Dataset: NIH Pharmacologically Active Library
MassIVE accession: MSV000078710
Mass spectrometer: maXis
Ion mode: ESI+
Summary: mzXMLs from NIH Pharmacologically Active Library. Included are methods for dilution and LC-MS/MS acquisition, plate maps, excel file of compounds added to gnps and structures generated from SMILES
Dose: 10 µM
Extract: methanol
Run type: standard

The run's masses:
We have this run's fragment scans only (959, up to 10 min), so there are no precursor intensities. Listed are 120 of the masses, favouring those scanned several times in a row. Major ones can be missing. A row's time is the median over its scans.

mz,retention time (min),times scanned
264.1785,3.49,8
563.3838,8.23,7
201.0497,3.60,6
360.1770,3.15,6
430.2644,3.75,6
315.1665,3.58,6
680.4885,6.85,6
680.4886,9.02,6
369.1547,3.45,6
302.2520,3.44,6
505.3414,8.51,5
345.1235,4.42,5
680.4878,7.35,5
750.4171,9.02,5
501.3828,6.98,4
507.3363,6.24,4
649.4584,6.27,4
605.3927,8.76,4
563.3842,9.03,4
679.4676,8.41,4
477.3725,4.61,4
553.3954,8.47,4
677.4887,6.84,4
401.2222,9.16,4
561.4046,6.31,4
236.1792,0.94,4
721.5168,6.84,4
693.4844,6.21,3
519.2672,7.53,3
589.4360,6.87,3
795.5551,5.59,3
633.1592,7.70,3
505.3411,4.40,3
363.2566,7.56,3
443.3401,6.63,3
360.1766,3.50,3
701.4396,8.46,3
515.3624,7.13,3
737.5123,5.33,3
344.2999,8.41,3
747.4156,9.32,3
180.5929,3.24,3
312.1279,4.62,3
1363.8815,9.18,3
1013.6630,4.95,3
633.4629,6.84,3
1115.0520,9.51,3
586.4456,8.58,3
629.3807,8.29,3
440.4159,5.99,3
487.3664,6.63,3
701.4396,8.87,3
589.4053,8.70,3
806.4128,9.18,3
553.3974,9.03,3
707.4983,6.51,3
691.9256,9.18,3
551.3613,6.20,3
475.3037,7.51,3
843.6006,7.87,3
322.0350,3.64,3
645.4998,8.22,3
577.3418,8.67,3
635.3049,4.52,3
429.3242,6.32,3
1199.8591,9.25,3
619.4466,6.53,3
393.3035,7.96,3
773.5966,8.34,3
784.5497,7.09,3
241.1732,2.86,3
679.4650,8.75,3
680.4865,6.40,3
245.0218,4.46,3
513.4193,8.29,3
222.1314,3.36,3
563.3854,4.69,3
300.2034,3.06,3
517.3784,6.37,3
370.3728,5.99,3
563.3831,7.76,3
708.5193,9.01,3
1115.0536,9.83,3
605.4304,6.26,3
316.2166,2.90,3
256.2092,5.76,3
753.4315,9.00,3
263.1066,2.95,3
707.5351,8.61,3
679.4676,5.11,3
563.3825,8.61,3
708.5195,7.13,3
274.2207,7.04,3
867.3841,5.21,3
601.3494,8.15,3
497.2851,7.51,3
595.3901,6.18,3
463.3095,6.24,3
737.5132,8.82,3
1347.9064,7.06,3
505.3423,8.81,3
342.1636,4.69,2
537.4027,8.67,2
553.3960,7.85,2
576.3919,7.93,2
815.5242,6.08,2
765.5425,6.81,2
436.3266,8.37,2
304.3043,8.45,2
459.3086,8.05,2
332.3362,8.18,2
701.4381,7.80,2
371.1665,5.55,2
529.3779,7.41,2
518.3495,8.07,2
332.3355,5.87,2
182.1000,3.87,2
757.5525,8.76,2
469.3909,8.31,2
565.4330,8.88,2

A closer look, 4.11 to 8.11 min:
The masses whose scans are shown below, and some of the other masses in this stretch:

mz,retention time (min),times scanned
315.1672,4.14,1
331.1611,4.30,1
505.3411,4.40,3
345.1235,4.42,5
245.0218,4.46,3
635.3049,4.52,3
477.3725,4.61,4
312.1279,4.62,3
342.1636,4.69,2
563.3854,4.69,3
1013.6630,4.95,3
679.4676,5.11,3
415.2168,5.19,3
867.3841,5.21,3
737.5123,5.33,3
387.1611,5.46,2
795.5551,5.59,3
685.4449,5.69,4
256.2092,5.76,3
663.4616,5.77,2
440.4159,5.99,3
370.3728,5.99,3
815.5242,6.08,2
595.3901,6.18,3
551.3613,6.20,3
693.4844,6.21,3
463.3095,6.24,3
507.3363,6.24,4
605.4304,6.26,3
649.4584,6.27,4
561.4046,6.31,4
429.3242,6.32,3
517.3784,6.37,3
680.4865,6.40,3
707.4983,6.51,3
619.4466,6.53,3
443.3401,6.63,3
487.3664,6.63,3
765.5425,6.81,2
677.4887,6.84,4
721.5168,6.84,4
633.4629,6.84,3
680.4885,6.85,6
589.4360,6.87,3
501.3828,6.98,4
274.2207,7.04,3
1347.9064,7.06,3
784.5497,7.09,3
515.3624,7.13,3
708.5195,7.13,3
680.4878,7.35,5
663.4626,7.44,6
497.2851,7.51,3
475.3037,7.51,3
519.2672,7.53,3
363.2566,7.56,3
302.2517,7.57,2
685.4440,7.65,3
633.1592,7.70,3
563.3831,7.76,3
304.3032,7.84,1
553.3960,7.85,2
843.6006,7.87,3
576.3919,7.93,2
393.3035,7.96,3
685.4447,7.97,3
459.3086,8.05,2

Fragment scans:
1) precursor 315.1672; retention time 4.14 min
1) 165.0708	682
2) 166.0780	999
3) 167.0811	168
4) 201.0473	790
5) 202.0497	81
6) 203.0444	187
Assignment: Likely calcium adduct ion: CaC18H27O2+. This scan alone may not settle the call.

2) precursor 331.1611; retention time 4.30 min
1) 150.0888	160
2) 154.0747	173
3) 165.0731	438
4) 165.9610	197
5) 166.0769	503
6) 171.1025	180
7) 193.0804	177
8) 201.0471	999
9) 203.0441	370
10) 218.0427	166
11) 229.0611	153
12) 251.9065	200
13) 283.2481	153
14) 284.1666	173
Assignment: Ion formula probably C19H24ClN2O+. Some main peaks are unassigned, so the spectrum may be mixed.

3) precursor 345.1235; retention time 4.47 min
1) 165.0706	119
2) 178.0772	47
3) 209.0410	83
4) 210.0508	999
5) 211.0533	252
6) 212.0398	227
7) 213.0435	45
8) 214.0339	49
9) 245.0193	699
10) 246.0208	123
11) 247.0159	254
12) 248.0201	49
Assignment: Ion formula probably C19H18N2NaO3+. Another ion of the same compound would help confirm this.
Fragment ions:
  m/z 210.0508 C11H9NNaO2+
  m/z 165.0706 C13H9+

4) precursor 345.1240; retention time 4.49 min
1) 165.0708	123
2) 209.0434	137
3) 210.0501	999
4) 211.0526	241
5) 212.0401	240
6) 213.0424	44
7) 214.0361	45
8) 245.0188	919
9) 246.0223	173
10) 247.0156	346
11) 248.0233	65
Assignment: Tentatively Tyrphostin ag 555, N#CC(=Cc1ccc(O)c(O)c1)C(=O)NCCCc1ccccc1 (C19H18N2O3, [M+Na]+). Another ion of the same compound would help confirm this.
Fragment ions:
  m/z 210.0501 C11H9NNaO2+
  m/z 165.0708 C13H9+

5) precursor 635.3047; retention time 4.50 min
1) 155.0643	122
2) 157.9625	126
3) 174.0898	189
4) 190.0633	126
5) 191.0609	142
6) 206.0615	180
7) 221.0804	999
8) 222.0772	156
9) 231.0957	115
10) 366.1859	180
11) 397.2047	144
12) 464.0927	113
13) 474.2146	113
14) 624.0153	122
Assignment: Likely rescinnamine, COC(=O)C1C2CC3c4[nH]c5cc(OC)ccc5c4CCN3CC2CC(OC(=O)C=Cc2cc(OC)c(OC)c(OC)c2)C1OC or a close isomer (C35H42N2O9, [M+H]+). This scan alone may not settle the call.
Fragment ions:
  m/z 474.2146 C25H32NO8+
  m/z 464.0927 C24H18NO9+
  m/z 231.0957 C9H15N2O5+
  m/z 222.0772 C11H12NO4+
  m/z 221.0804 C12H13O4+
  m/z 206.0615 C14H8NO+
  m/z 191.0609 C13H7N2+
  m/z 190.0633 C14H8N+
  m/z 174.0898 C11H12NO+
  m/z 155.0643 C3H11N2O5+
Structure candidates for C35H42N2O9 [M+H]+, most likely first:
  rescinnamine, COC(=O)C1C2CC3c4[nH]c5cc(OC)ccc5c4CCN3CC2CC(OC(=O)C=Cc2cc(OC)c(OC)c(OC)c2)C1OC, p=0.42
  none of these, p=0.58

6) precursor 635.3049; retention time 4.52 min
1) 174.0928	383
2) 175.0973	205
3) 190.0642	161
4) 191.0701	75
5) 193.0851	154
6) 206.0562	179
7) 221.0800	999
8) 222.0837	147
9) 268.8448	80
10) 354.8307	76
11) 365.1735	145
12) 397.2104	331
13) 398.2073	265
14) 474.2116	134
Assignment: Tentatively rescinnamine, COC(=O)C1C2CC3c4[nH]c5cc(OC)ccc5c4CCN3CC2CC(OC(=O)C=Cc2cc(OC)c(OC)c(OC)c2)C1OC (C35H42N2O9, [M+H]+).
Fragment ions:
  m/z 474.2116 C25H32NO8+
  m/z 221.0800 C12H13O4+
  m/z 193.0851 C11H13O3+
  m/z 190.0642 C14H8N+
  m/z 175.0973 C8H15O4+
  m/z 174.0928 C11H12NO+

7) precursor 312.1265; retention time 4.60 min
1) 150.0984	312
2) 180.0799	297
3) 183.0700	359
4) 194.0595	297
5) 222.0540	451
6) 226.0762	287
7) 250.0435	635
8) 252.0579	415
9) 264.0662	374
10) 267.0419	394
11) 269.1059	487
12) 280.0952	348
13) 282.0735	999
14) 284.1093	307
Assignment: Ion formula probably C18H18NO4+. This scan alone may not settle the call.
Fragment ions:
  m/z 282.0735 C16H12NO4+
  m/z 280.0952 C17H14NO3+
  m/z 264.0662 C16H10NO3+
  m/z 222.0540 C14H8NO2+
  m/z 194.0595 C13H8NO+
  m/z 180.0799 C13H10N+
Structure candidates for C18H17NO4 [M+H]+, most likely first:
  3-[(2,4,6-trimethoxyphenyl)methylidene]-1H-indol-2-one, COc1cc(OC)c(C=C2C(=O)Nc3ccccc32)c(OC)c1, p=0.06
  3-[(2,4,5-trimethoxyphenyl)methylidene]-1H-indol-2-one, COc1cc(OC)c(OC)cc1C=C1C(=O)Nc2ccccc21, p=0.06
  none of these, p=0.88

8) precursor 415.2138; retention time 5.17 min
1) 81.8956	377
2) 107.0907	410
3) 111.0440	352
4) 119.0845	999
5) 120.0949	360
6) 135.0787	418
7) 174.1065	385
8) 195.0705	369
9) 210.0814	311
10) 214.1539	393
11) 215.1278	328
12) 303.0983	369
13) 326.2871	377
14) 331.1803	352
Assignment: The ion is C24H31O6+. This scan alone may not settle the call. Some main peaks are unassigned, so the spectrum may be mixed.

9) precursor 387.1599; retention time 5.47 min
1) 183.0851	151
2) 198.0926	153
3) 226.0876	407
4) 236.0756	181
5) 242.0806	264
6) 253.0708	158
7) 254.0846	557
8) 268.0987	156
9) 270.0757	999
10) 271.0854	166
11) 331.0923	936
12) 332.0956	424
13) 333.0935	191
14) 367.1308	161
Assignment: Ion formula probably C20H23N2O6+. This scan alone may not settle the call.
Fragment ions:
  m/z 331.0923 C16H15N2O6+
  m/z 271.0854 C18H11N2O+
  m/z 270.0757 C15H12NO4+
  m/z 253.0708 C12H13O6+
  m/z 242.0806 C14H12NO3+
  m/z 226.0876 C14H12NO2+
  m/z 198.0926 C13H12NO+
  m/z 183.0851 C6H15O6+
Structure candidates for C20H22N2O6 [M+H]+, most likely first:
  COC(=O)c1c(C)nc(C)c(C(=O)OCC(C)C)c1-c1ccccc1[N+](=O)[O-], p=0.35
  none of these, p=0.65

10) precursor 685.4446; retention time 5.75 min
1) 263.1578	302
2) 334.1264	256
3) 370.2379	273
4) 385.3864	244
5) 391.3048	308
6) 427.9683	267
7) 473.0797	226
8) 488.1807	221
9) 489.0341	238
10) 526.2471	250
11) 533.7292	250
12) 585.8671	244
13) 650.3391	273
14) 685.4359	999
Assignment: Ion formula probably C42H63NaO4P+. Another ion of the same compound would help confirm this. Some main peaks are unassigned, so the spectrum may be mixed.

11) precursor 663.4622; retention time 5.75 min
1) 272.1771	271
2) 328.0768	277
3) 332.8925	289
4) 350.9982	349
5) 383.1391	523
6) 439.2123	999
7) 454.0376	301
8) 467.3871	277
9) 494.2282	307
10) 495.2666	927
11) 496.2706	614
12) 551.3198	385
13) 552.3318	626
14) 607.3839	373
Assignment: Ion formula probably C42H64O4P+. This scan alone may not settle the call.

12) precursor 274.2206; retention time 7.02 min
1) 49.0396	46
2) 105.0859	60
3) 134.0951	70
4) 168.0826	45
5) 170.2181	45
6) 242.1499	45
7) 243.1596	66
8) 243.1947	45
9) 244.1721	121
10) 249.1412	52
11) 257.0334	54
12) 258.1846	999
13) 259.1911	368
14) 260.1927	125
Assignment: Ion formula probably C18H28NO+.
Fragment ions:
  m/z 258.1846 C17H24NO+
  m/z 134.0951 C9H12N+

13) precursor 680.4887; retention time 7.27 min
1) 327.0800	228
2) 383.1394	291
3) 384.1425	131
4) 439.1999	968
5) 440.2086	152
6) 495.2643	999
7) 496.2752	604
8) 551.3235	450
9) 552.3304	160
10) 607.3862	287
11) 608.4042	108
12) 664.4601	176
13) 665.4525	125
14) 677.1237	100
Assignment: Likely Tris(2,4-di-tert-butylphenyl)phosphate, CC(C)(C)c1ccc(OP(=O)(Oc2ccc(C(C)(C)C)cc2C(C)(C)C)Oc2ccc(C(C)(C)C)cc2C(C)(C)C)c(C(C)(C)C)c1 (C42H63O4P, [M+NH4]+).
Fragment ions:
  m/z 607.3862 C38H56O4P+
  m/z 551.3235 C34H48O4P+
  m/z 495.2643 C30H40O4P+
  m/z 439.1999 C26H32O4P+
  m/z 383.1394 C22H24O4P+
Structure candidates for C42H63O4P [M+NH4]+, most likely first:
  Tris(2,4-di-tert-butylphenyl)phosphate, CC(C)(C)c1ccc(OP(=O)(Oc2ccc(C(C)(C)C)cc2C(C)(C)C)Oc2ccc(C(C)(C)C)cc2C(C)(C)C)c(C(C)(C)C)c1, p=0.75
  none of these, p=0.25

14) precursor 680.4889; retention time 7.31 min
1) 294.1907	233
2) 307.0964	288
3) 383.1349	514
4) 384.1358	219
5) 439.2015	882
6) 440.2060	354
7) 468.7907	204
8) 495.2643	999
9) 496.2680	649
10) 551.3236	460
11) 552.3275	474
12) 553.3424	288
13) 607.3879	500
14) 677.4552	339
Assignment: Ion formula probably C42H67NO4P+. This scan alone may not settle the call.

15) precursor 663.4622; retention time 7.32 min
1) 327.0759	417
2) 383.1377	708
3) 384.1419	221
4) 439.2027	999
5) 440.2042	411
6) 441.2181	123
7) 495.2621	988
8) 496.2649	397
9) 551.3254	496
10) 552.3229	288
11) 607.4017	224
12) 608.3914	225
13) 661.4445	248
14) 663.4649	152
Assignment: Tentatively Tris(2,4-di-tert-butylphenyl)phosphate, CC(C)(C)c1ccc(OP(=O)(Oc2ccc(C(C)(C)C)cc2C(C)(C)C)Oc2ccc(C(C)(C)C)cc2C(C)(C)C)c(C(C)(C)C)c1 (C42H63O4P, [M+H]+). This scan alone may not settle the call.
Fragment ions:
  m/z 551.3254 C34H48O4P+
  m/z 495.2621 C30H40O4P+
  m/z 441.2181 C26H34O4P+
  m/z 439.2027 C26H32O4P+
  m/z 383.1377 C22H24O4P+
Structure candidates for C42H63O4P [M+H]+, most likely first:
  Tris(2,4-di-tert-butylphenyl)phosphate, CC(C)(C)c1ccc(OP(=O)(Oc2ccc(C(C)(C)C)cc2C(C)(C)C)Oc2ccc(C(C)(C)C)cc2C(C)(C)C)c(C(C)(C)C)c1, p=0.54
  none of these, p=0.46

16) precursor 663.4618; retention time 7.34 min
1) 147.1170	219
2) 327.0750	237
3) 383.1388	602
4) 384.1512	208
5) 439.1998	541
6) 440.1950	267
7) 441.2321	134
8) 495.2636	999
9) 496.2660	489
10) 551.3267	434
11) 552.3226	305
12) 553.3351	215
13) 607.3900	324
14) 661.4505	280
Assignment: Tentatively Tris(2,4-di-tert-butylphenyl)phosphate, CC(C)(C)c1ccc(OP(=O)(Oc2ccc(C(C)(C)C)cc2C(C)(C)C)Oc2ccc(C(C)(C)C)cc2C(C)(C)C)c(C(C)(C)C)c1 (C42H63O4P, [M+H]+). This scan alone may not settle the call.
Fragment ions:
  m/z 607.3900 C38H56O4P+
  m/z 551.3267 C34H48O4P+
  m/z 495.2636 C30H40O4P+
  m/z 439.1998 C26H32O4P+
  m/z 383.1388 C22H24O4P+
  m/z 327.0750 C18H16O4P+
  m/z 147.1170 C11H15+
Structure candidates for C42H63O4P [M+H]+, most likely first:
  Tris(2,4-di-tert-butylphenyl)phosphate, CC(C)(C)c1ccc(OP(=O)(Oc2ccc(C(C)(C)C)cc2C(C)(C)C)Oc2ccc(C(C)(C)C)cc2C(C)(C)C)c(C(C)(C)C)c1, p=0.62
  none of these, p=0.38

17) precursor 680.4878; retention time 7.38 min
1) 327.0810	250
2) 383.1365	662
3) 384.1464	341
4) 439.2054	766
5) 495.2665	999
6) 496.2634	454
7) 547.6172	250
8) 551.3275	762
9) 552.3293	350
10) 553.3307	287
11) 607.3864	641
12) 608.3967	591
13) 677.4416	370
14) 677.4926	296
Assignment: Ion formula probably C42H67NO4P+. This scan alone may not settle the call.
Fragment ions:
  m/z 607.3864 C38H56O4P+
  m/z 551.3275 C34H48O4P+
  m/z 496.2634 C29H39NO4P+
  m/z 495.2665 C30H40O4P+
  m/z 439.2054 C26H32O4P+
  m/z 383.1365 C22H24O4P+

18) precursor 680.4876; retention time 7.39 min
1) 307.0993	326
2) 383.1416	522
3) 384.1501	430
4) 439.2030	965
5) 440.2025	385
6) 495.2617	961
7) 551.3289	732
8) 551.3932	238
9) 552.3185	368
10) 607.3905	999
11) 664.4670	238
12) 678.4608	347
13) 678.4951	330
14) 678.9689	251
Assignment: Ion formula probably C42H67NO4P+. This scan alone may not settle the call.

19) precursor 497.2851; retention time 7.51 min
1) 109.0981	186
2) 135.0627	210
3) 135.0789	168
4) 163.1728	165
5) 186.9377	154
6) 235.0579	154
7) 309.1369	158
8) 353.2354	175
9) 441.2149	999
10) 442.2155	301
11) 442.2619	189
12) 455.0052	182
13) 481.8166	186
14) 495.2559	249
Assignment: Ion formula probably C28H43NaO4P+. Another ion of the same compound would help confirm this.

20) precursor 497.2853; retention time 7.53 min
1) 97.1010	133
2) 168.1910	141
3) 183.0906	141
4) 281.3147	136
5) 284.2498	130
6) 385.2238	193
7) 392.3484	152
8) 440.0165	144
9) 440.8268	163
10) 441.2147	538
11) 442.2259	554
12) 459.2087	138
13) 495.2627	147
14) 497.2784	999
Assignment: Ion formula probably C28H43NaO4P+. Another ion of the same compound would help confirm this.

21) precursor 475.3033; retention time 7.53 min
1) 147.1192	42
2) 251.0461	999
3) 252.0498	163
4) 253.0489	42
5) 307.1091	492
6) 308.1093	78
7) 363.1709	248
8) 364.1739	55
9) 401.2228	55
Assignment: Tentatively bis(2,4-ditert-butylphenyl) hydrogen phosphate, CC(C)(C)c1ccc(OP(=O)(O)Oc2ccc(C(C)(C)C)cc2C(C)(C)C)c(C(C)(C)C)c1 (C28H43O4P, [M+H]+). Class: Organic phosphoric acids and derivatives.
Fragment ions:
  m/z 401.2228 C24H34O3P+
  m/z 363.1709 C20H28O4P+
  m/z 307.1091 C16H20O4P+
Structure candidates for C28H43O4P [M+H]+, most likely first:
  bis(2,4-ditert-butylphenyl) hydrogen phosphate, CC(C)(C)c1ccc(OP(=O)(O)Oc2ccc(C(C)(C)C)cc2C(C)(C)C)c(C(C)(C)C)c1, p=0.67
  none of these, p=0.33

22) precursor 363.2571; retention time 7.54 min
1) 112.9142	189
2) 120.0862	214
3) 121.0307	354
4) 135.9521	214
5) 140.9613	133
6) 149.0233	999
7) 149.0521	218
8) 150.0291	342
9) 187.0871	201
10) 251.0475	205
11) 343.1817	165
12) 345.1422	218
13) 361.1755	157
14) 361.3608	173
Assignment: Ion formula probably C22H35O4+. This scan alone may not settle the call. Some main peaks are unassigned, so the spectrum may be mixed.

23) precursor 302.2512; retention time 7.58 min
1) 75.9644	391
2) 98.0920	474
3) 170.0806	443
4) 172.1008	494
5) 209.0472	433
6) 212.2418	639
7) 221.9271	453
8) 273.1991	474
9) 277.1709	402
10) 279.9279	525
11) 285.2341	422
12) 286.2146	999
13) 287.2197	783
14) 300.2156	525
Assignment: Ion formula probably C20H32NO+. This scan alone may not settle the call. Some main peaks are unassigned, so the spectrum may be mixed.

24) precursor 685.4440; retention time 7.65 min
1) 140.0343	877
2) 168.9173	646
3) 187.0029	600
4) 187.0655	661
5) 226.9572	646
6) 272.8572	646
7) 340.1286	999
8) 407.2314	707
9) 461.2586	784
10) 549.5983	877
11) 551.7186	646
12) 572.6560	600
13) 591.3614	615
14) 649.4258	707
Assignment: Ion formula probably C42H63NaO4P+. Another ion of the same compound would help confirm this.

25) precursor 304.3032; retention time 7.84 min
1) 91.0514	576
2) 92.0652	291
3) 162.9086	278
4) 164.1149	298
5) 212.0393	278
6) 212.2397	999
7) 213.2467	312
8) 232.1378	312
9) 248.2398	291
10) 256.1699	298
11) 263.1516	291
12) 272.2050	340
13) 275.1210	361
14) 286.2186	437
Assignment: Ion formula probably C21H38N+. This scan alone may not settle the call. Some main peaks are unassigned, so the spectrum may be mixed.

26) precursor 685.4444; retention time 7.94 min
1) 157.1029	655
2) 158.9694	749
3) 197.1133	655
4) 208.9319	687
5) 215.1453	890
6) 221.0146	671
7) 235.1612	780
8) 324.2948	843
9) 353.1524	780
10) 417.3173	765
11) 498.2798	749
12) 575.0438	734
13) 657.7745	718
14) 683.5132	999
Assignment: Ion formula probably C42H63NaO4P+. Another ion of the same compound would help confirm this.

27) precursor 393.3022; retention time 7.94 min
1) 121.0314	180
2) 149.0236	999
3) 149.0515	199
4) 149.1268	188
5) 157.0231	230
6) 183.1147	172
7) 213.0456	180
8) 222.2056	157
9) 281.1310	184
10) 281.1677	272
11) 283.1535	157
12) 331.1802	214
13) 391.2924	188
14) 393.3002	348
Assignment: Ion formula probably C22H42NaO4+. This scan alone may not settle the call. Some main peaks are unassigned, so the spectrum may be mixed.

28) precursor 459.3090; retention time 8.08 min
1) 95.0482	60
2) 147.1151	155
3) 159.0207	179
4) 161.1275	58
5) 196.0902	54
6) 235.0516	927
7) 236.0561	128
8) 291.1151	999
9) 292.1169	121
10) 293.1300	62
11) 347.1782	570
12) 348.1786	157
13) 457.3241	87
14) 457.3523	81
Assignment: Ion formula probably C28H44O3P+. Class: Benzene and substituted derivatives.
Fragment ions:
  m/z 347.1782 C20H28O3P+
  m/z 293.1300 C16H22O3P+
  m/z 291.1151 C16H20O3P+
  m/z 147.1151 C11H15+

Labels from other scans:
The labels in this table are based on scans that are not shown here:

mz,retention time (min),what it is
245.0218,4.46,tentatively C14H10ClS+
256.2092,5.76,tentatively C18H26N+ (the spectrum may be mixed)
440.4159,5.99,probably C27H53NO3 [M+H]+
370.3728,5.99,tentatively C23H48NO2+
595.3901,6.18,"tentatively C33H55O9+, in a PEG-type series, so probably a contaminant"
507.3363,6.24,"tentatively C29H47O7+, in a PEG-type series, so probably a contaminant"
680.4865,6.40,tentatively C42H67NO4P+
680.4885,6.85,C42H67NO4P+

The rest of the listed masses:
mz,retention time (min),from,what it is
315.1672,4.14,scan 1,probably a calcium adduct ion
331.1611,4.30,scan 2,tentatively C19H24ClN2O+ (the spectrum may be mixed)
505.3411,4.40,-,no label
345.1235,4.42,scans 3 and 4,"tentatively Tyrphostin ag 555, C19H18N2O3 [M+Na]+"
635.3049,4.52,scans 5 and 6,"likely rescinnamine or an isomer, C35H42N2O9 [M+H]+"
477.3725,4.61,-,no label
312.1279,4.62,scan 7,tentatively C18H18NO4+
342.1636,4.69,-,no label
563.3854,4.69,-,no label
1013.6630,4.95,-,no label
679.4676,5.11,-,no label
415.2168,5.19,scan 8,probably C24H31O6+ (the spectrum may be mixed)
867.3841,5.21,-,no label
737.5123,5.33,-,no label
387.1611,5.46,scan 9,tentatively C20H23N2O6+
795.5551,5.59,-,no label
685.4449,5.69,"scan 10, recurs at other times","tentatively C42H63NaO4P+ (the spectrum may be mixed) (perhaps background, or a peak's tail)"
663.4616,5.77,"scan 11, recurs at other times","tentatively C42H64O4P+ (perhaps background, or a peak's tail)"
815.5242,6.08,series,"probably a PEG-type polymer or detergent, in a series 44.026 Da apart in neutral mass"
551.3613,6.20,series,"probably a PEG-type polymer or detergent, in a series 44.026 Da apart in neutral mass"
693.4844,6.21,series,"probably a PEG-type polymer or detergent, in a series 44.026 Da apart in neutral mass"
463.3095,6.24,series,"probably a PEG-type polymer or detergent, in a series 44.026 Da apart in neutral mass"
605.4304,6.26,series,"probably a PEG-type polymer or detergent, in a series 44.026 Da apart in neutral mass"
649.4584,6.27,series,"probably a PEG-type polymer or detergent, in a series 44.026 Da apart in neutral mass"
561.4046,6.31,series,"probably a PEG-type polymer or detergent, in a series 44.026 Da apart in neutral mass"
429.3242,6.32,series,"probably a PEG-type polymer or detergent, in a series 44.026 Da apart in neutral mass"
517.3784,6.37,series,"probably a PEG-type polymer or detergent, in a series 44.026 Da apart in neutral mass"
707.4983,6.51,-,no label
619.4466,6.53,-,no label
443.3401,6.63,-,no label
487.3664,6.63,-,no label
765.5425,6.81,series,"probably a PEG-type polymer or detergent, in a series 44.026 Da apart in neutral mass"
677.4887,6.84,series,"probably a PEG-type polymer or detergent, in a series 44.026 Da apart in neutral mass"
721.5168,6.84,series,"probably a PEG-type polymer or detergent, in a series 44.026 Da apart in neutral mass"
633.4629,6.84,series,"probably a PEG-type polymer or detergent, in a series 44.026 Da apart in neutral mass"
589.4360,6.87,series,"probably a PEG-type polymer or detergent, in a series 44.026 Da apart in neutral mass"
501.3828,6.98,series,"probably a PEG-type polymer or detergent, in a series 44.026 Da apart in neutral mass"
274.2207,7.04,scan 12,tentatively C18H28NO+
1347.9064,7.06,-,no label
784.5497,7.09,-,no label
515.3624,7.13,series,"probably a PEG-type polymer or detergent, in a series 44.026 Da apart in neutral mass"
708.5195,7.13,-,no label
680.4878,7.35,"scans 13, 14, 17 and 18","likely Tris(2,4-di-tert-butylphenyl)phosphate, C42H63O4P [M+NH4]+, usually a lab contaminant"
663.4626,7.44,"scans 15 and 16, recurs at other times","tentatively Tris(2,4-di-tert-butylphenyl)phosphate, C42H63O4P [M+H]+, usually a lab contaminant (perhaps background, or a peak's tail)"
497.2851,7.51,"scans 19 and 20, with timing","probably [M+Na]+ of the molecule that gives 475.3037 (C28H43O4P), usually a lab contaminant"
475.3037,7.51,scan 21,"tentatively bis(2,4-ditert-butylphenyl) hydrogen phosphate, C28H43O4P [M+H]+, usually a lab contaminant"
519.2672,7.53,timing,"probably [M+2Na-H]+ of the molecule that gives 475.3037 (C28H43O4P), usually a lab contaminant"
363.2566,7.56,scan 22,tentatively C22H35O4+ (the spectrum may be mixed)
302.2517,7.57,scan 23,tentatively C20H32NO+ (the spectrum may be mixed)
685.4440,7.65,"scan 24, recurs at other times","tentatively C42H63NaO4P+ (perhaps background, or a peak's tail)"
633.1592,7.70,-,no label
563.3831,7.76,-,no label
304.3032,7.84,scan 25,tentatively C21H38N+ (the spectrum may be mixed)
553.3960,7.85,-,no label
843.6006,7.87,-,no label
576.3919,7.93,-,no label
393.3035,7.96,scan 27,tentatively C22H42NaO4+ (the spectrum may be mixed)
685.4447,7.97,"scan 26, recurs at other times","tentatively C42H63NaO4P+ (perhaps background, or a peak's tail)"
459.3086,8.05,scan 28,tentatively C28H44O3P+

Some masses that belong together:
- At 7.51 min, 3 masses probably come from one molecule, tentatively bis(2,4-ditert-butylphenyl) hydrogen phosphate (C28H43O4P), usually a lab contaminant: 475.3037 [M+H]+, 497.2851 [M+Na]+ and 519.2672 [M+2Na-H]+.